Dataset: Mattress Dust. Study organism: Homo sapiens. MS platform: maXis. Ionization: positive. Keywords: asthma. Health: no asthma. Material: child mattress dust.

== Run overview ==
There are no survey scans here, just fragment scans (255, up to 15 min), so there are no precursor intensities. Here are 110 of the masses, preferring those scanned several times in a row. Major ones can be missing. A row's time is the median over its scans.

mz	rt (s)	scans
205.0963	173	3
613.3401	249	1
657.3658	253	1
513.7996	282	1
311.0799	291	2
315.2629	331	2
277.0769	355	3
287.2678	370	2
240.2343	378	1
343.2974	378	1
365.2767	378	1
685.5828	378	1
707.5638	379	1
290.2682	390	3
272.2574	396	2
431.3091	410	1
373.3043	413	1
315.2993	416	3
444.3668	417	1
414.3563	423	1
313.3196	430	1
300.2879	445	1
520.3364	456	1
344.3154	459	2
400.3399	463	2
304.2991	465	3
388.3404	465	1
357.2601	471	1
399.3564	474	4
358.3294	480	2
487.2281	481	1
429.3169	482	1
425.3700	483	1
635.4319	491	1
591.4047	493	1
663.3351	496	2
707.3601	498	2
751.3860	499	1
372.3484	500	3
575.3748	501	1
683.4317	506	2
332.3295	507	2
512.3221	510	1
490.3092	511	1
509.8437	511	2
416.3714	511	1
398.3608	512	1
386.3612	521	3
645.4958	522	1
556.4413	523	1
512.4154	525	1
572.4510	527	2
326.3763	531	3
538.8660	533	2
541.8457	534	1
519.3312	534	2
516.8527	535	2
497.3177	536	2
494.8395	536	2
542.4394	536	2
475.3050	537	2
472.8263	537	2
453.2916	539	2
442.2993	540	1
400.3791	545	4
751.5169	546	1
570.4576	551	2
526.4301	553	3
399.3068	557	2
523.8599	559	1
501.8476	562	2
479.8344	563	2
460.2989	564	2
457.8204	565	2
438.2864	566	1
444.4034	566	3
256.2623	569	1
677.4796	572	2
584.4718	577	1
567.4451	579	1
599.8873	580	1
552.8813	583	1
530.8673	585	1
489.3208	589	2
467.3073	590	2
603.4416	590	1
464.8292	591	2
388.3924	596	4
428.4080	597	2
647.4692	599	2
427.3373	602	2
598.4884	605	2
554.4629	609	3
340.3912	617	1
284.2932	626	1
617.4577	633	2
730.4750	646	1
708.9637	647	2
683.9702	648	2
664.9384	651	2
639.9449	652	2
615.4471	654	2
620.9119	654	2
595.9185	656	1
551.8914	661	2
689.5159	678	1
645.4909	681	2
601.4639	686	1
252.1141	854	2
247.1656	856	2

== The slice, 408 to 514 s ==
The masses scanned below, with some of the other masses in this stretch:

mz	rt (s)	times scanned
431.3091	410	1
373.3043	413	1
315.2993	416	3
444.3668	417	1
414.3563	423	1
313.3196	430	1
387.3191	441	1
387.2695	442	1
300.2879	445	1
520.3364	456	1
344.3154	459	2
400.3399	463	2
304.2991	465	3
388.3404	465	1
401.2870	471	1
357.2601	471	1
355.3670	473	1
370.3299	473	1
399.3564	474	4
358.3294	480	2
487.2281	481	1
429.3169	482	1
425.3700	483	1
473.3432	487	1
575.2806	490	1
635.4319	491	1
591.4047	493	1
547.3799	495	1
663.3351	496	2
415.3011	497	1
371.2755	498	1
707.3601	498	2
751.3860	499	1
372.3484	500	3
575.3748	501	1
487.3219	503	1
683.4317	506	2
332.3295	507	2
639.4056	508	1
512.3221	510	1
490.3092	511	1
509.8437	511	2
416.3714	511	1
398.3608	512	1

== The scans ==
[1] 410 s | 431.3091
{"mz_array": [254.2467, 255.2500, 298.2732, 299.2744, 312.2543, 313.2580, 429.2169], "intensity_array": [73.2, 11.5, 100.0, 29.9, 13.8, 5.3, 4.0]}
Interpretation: Likely formula C22H42N2O6 ([M+H]+, ion C22H43N2O6+). Estimated probability 0.89. Class: Carboxylic acids and derivatives. A better scan would help confirm this.
Candidates for C22H42N2O6 [M+H]+, with the chance of each:
CCCCCCCCCCCCCC(=O)N(CCO)CCN(CC(=O)O)CC(=O)O: 37%
CCCCCCCCCCCCCCN(CCN(CC(=O)O)CC(=O)O)CC(=O)O: 7%
none of these: 56%
Annotated peaks:
m/z 312.2543 C18H34NO3+ (loss of C4H9NO3)
m/z 298.2732 C18H36NO2+ (loss of C4H7NO4)
m/z 254.2467 C16H32NO+ (loss of C6H11NO5)

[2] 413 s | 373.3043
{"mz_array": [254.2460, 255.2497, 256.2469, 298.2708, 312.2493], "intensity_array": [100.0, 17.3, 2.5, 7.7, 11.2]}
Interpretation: [M+H]+ of C20H40N2O4; a weak lead is CCCCCCCCCCCCCC(=O)NCCN(CCO)CC(=O)O or something close to it. Estimated probability 0.59. Class: Carboxylic acids and derivatives.
Annotated peaks:
m/z 298.2708 C18H36NO2+ (loss of C2H5NO2)
m/z 254.2460 C16H32NO+ (loss of C4H9NO3)

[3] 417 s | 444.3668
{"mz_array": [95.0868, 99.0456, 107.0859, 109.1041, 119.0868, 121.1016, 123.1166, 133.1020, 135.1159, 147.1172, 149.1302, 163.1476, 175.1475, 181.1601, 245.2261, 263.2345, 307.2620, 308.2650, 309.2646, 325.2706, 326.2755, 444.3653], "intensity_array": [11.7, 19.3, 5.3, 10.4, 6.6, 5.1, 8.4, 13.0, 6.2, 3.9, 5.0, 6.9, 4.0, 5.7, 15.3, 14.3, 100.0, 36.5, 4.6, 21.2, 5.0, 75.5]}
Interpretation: Small ions: 121.1016 C9H13+, 99.0456 C5H7O2+, 95.0868 C7H11+.

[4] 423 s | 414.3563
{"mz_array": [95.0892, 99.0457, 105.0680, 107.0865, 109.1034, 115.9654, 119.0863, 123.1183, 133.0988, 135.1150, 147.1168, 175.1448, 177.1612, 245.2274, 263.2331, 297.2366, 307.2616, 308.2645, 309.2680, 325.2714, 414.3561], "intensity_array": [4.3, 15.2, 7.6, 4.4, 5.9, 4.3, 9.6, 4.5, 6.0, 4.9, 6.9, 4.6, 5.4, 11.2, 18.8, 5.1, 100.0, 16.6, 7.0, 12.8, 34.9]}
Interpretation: Tentative composition C24H48NO4+. Much of the strong signal is not assigned to this ion.

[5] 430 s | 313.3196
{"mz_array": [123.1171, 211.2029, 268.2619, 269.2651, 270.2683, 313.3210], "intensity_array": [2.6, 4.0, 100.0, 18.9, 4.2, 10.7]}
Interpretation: Likely N-[3-(dimethylamino)propyl]tetradecanamide, CCCCCCCCCCCCCC(=O)NCCCN(C)C or a close isomer (C19H40N2O, [M+H]+). Estimated probability 0.81. Class: Fatty Acyls.
Annotated peaks:
m/z 313.3210 precursor
m/z 268.2619 C17H34NO+ (loss of C2H7N)

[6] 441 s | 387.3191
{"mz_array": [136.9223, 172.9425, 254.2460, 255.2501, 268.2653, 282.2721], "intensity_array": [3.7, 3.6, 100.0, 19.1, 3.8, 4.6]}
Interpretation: Tentative composition C21H43N2O4+. Estimated probability 0.64.
Candidates for C21H42N2O4 [M+H]+, with the chance of each:
CCCCCCCCCCCCCC(=O)NCCN(CCO)CCC(=O)O: 36%
CCCCCCCCCCCCCC(=O)NCCN(CCO)C(C)C(=O)O: 10%
none of these: 54%
Annotated peaks:
m/z 254.2460 C16H32NO+ (loss of C5H11NO3)

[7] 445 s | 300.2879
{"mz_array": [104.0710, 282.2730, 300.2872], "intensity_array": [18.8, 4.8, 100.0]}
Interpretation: The ion is C18H38NO2+. Estimated probability 1.00.
Annotated peaks:
m/z 300.2872 precursor
m/z 104.0710 C4H10NO2+ (loss of C14H28)

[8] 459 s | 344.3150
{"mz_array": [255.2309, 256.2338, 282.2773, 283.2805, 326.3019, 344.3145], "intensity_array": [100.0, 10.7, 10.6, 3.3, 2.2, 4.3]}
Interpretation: Tentative composition C20H42NO3+. Estimated probability 0.74.
Annotated peaks:
m/z 344.3145 precursor
m/z 282.2773 C18H36NO+ (loss of C2H6O2)
m/z 255.2309 C16H31O2+ (loss of C4H11NO)

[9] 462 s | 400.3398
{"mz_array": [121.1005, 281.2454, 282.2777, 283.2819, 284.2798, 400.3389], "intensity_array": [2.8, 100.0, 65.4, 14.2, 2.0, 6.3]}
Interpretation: The ion is C23H46NO4+. A better scan would help confirm this. Estimated probability 0.91.
Annotated peaks:
m/z 400.3389 precursor
m/z 282.2777 C18H36NO+ (loss of C5H10O3)
m/z 281.2454 C18H33O2+ (loss of C5H13NO2)

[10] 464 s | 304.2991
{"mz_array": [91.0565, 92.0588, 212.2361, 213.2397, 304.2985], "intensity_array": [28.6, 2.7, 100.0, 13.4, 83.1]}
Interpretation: Likely Benzododecinium, CCCCCCCCCCCC[N+](C)(C)Cc1ccccc1 or a close isomer (C21H38N, [M]+). Estimated probability 0.90. Class: Benzene and substituted derivatives. A better scan would help confirm this.
Annotated peaks:
m/z 304.2985 precursor
m/z 212.2361 C14H30N+ (loss of C7H8)

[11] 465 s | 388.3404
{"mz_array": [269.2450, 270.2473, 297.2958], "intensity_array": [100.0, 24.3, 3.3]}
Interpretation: The ion is C22H46NO4+. A better scan would help confirm this. Estimated probability 0.96.
Annotated peaks:
m/z 269.2450 C17H33O2+ (loss of C5H13NO2)

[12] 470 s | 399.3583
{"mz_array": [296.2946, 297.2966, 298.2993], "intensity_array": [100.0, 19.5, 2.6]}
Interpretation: Likely pendecamaine, CCCCCCCCCCCCCCCC(=O)NCCC[N+](C)(C)CC(=O)[O-] or a close isomer (C23H46N2O3, [M+H]+). Estimated probability 0.80. Class: Carboxylic acids and derivatives.
Annotated peaks:
m/z 296.2946 C19H38NO+ (loss of C4H9NO2)

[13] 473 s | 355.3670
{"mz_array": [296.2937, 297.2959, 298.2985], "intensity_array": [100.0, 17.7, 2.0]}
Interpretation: [M]+ of C22H47N2O; a weak lead is 3-(hexadecanoylamino)propyl-trimethylazanium, CCCCCCCCCCCCCCCC(=O)NCCC[N+](C)(C)C or something close to it. Estimated probability 0.51. Class: Fatty Acyls.
Annotated peaks:
m/z 296.2937 C19H38NO+ (loss of C3H9N)

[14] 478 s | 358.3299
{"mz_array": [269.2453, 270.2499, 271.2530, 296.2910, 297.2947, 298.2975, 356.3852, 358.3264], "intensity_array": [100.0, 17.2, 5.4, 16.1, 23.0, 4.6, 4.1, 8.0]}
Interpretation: Tentative composition C21H44NO3+. A better scan would help confirm this. Estimated probability 0.67.
Annotated peaks:
m/z 269.2453 C17H33O2+ (loss of C4H11NO)

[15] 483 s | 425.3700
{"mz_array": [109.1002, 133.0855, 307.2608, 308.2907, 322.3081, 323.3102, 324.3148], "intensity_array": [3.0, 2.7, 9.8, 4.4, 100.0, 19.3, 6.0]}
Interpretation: [M+H]+ of C25H48N2O3; a weak lead is CCCCCCCCC=CCCCCCCCC(=O)NCCC[N+](C)(C)CC(=O)[O-] or something close to it. Estimated probability 0.69.
Annotated peaks:
m/z 322.3081 C21H40NO+ (loss of C4H9NO2)
m/z 307.2608 C20H35O2+ (loss of C5H14N2O)

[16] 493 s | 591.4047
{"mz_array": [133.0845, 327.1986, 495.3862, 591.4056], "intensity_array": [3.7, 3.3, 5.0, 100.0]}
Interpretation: Tentative composition C31H59O10+. Another ion of the same compound would help confirm this. Estimated probability 0.57.
Annotated peaks:
m/z 591.4056 precursor
m/z 495.3862 C26H55O8+ (loss of C5H4O2)
m/z 327.1986 C14H31O8+

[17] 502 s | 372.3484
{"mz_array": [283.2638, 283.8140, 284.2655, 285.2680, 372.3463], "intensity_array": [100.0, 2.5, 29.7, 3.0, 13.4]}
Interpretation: [M]+ of C22H46NO3; a weak lead is 2-hexadecanoyloxyethyl-(2-hydroxyethyl)-dimethylazanium, CCCCCCCCCCCCCCCC(=O)OCC[N+](C)(C)CCO or something close to it. Estimated probability 0.63. Class: Organonitrogen compounds.
Annotated peaks:
m/z 372.3463 precursor
m/z 283.2638 C18H35O2+ (loss of C4H11NO)

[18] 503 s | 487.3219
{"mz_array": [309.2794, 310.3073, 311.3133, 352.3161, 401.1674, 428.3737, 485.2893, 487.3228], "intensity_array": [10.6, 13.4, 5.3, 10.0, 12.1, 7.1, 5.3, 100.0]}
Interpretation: Tentative composition C24H48NaO8+. A better scan would help confirm this.

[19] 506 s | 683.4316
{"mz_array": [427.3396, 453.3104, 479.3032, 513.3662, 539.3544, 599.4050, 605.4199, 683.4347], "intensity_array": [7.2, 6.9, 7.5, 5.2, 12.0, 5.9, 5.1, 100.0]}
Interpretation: Tentatively Dereplicator Identification - 26-deoxylaidlomycin, CCC(=O)OC(C(C)C(=O)O)C(C)C1OC2(CCC(C)(C3CCC(C)(C4OC(C5OC(C)(O)C(C)CC5C)CC4C)O3)O2)CC(O)C1C (C37H62O11, [M+H]+). A better scan would help confirm this. Estimated probability 0.57.
Candidates for C37H62O11 [M+H]+, with the chance of each:
Dereplicator Identification - 26-deoxylaidlomycin, CCC(=O)OC(C(C)C(=O)O)C(C)C1OC2(CCC(C)(C3CCC(C)(C4OC(C5OC(C)(O)C(C)CC5C)CC4C)O3)O2)CC(O)C1C: 57%
none of these: 43%
Annotated peaks:
m/z 683.4347 precursor
m/z 539.3544 C30H51O8+ (loss of C7H12O3)
m/z 513.3662 C25H53O10+ (loss of C12H10O)
m/z 479.3032 C27H43O7+
m/z 453.3104 C22H45O9+
m/z 427.3396 C25H47O5+

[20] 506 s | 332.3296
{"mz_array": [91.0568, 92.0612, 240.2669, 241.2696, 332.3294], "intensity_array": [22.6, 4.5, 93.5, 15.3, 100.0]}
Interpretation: [M]+ of C23H42N; a weak lead is dodecyl-[(4-ethylphenyl)methyl]-dimethylazanium, CCCCCCCCCCCC[N+](C)(C)Cc1ccc(CC)cc1 or something close to it. A better scan would help confirm this. Estimated probability 0.54.
Annotated peaks:
m/z 332.3294 precursor
m/z 240.2669 C16H34N+ (loss of C7H8)

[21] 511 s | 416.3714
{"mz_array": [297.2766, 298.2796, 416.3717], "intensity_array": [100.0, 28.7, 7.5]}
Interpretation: Tentative composition C24H50NO4+. Estimated probability 0.60.
Annotated peaks:
m/z 416.3717 precursor
m/z 297.2766 C19H37O2+ (loss of C5H13NO2)

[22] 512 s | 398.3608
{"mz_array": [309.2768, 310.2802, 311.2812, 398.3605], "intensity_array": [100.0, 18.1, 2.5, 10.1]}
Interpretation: [M]+ of C24H48NO3; a weak lead is CCCCCCCCC=CCCCCCCCC(=O)OCC[N+](C)(C)CCO or something close to it. Estimated probability 0.58.
Annotated peaks:
m/z 398.3605 precursor
m/z 309.2768 C20H37O2+ (loss of C4H11NO)

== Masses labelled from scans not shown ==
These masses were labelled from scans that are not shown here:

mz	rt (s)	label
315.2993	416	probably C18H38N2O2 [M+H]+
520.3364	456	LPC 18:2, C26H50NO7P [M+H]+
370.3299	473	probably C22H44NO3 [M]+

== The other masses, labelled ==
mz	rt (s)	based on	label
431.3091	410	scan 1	probably C22H42N2O6 [M+H]+
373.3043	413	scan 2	tentatively CCCCCCCCCCCCCC(=O)NCCN(CCO)CC(=O)O or an isomer, C20H40N2O4 [M+H]+, usually a lab contaminant
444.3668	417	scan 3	unknown
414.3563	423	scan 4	tentatively C24H48NO4+ (the spectrum may be mixed)
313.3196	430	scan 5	likely N-[3-(dimethylamino)propyl]tetradecanamide or an isomer, C19H40N2O [M+H]+, usually a lab contaminant
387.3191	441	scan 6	tentatively C21H43N2O4+
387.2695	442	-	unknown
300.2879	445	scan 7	C18H38NO2+
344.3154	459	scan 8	tentatively C20H42NO3+
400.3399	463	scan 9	probably C23H46NO4+
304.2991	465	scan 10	likely Benzododecinium or an isomer, C21H38N [M]+, usually a lab contaminant
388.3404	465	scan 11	probably C22H46NO4+
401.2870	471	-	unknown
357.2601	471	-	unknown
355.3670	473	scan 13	tentatively 3-(hexadecanoylamino)propyl-trimethylazanium or an isomer, C22H47N2O [M]+, usually a lab contaminant
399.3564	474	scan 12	likely pendecamaine or an isomer, C23H46N2O3 [M+H]+, usually a lab contaminant
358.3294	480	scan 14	tentatively C21H44NO3+
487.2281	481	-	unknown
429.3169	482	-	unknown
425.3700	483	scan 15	tentatively CCCCCCCCC=CCCCCCCCC(=O)NCCC[N+](C)(C)CC(=O)[O-] or an isomer, C25H48N2O3 [M+H]+, usually a lab contaminant
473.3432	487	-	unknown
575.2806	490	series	likely a PEG-type polymer or detergent, one of a series with steps of C2H4O
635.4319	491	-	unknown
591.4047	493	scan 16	tentatively C31H59O10+
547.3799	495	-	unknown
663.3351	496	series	likely a PEG-type polymer or detergent, one of a series with steps of C2H4O
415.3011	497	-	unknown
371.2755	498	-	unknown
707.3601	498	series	likely a PEG-type polymer or detergent, one of a series with steps of C2H4O
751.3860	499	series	likely a PEG-type polymer or detergent, one of a series with steps of C2H4O
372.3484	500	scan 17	tentatively 2-hexadecanoyloxyethyl-(2-hydroxyethyl)-dimethylazanium or an isomer, C22H46NO3 [M]+
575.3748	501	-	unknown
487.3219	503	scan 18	tentatively C24H48NaO8+
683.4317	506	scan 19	tentatively Dereplicator Identification - 26-deoxylaidlomycin, C37H62O11 [M+H]+
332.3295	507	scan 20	tentatively dodecyl-[(4-ethylphenyl)methyl]-dimethylazanium or an isomer, C23H42N [M]+, usually a lab contaminant
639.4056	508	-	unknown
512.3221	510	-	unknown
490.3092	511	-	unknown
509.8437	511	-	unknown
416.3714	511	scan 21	tentatively C24H50NO4+
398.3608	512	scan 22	tentatively CCCCCCCCC=CCCCCCCCC(=O)OCC[N+](C)(C)CCO or an isomer, C24H48NO3 [M]+, usually a lab contaminant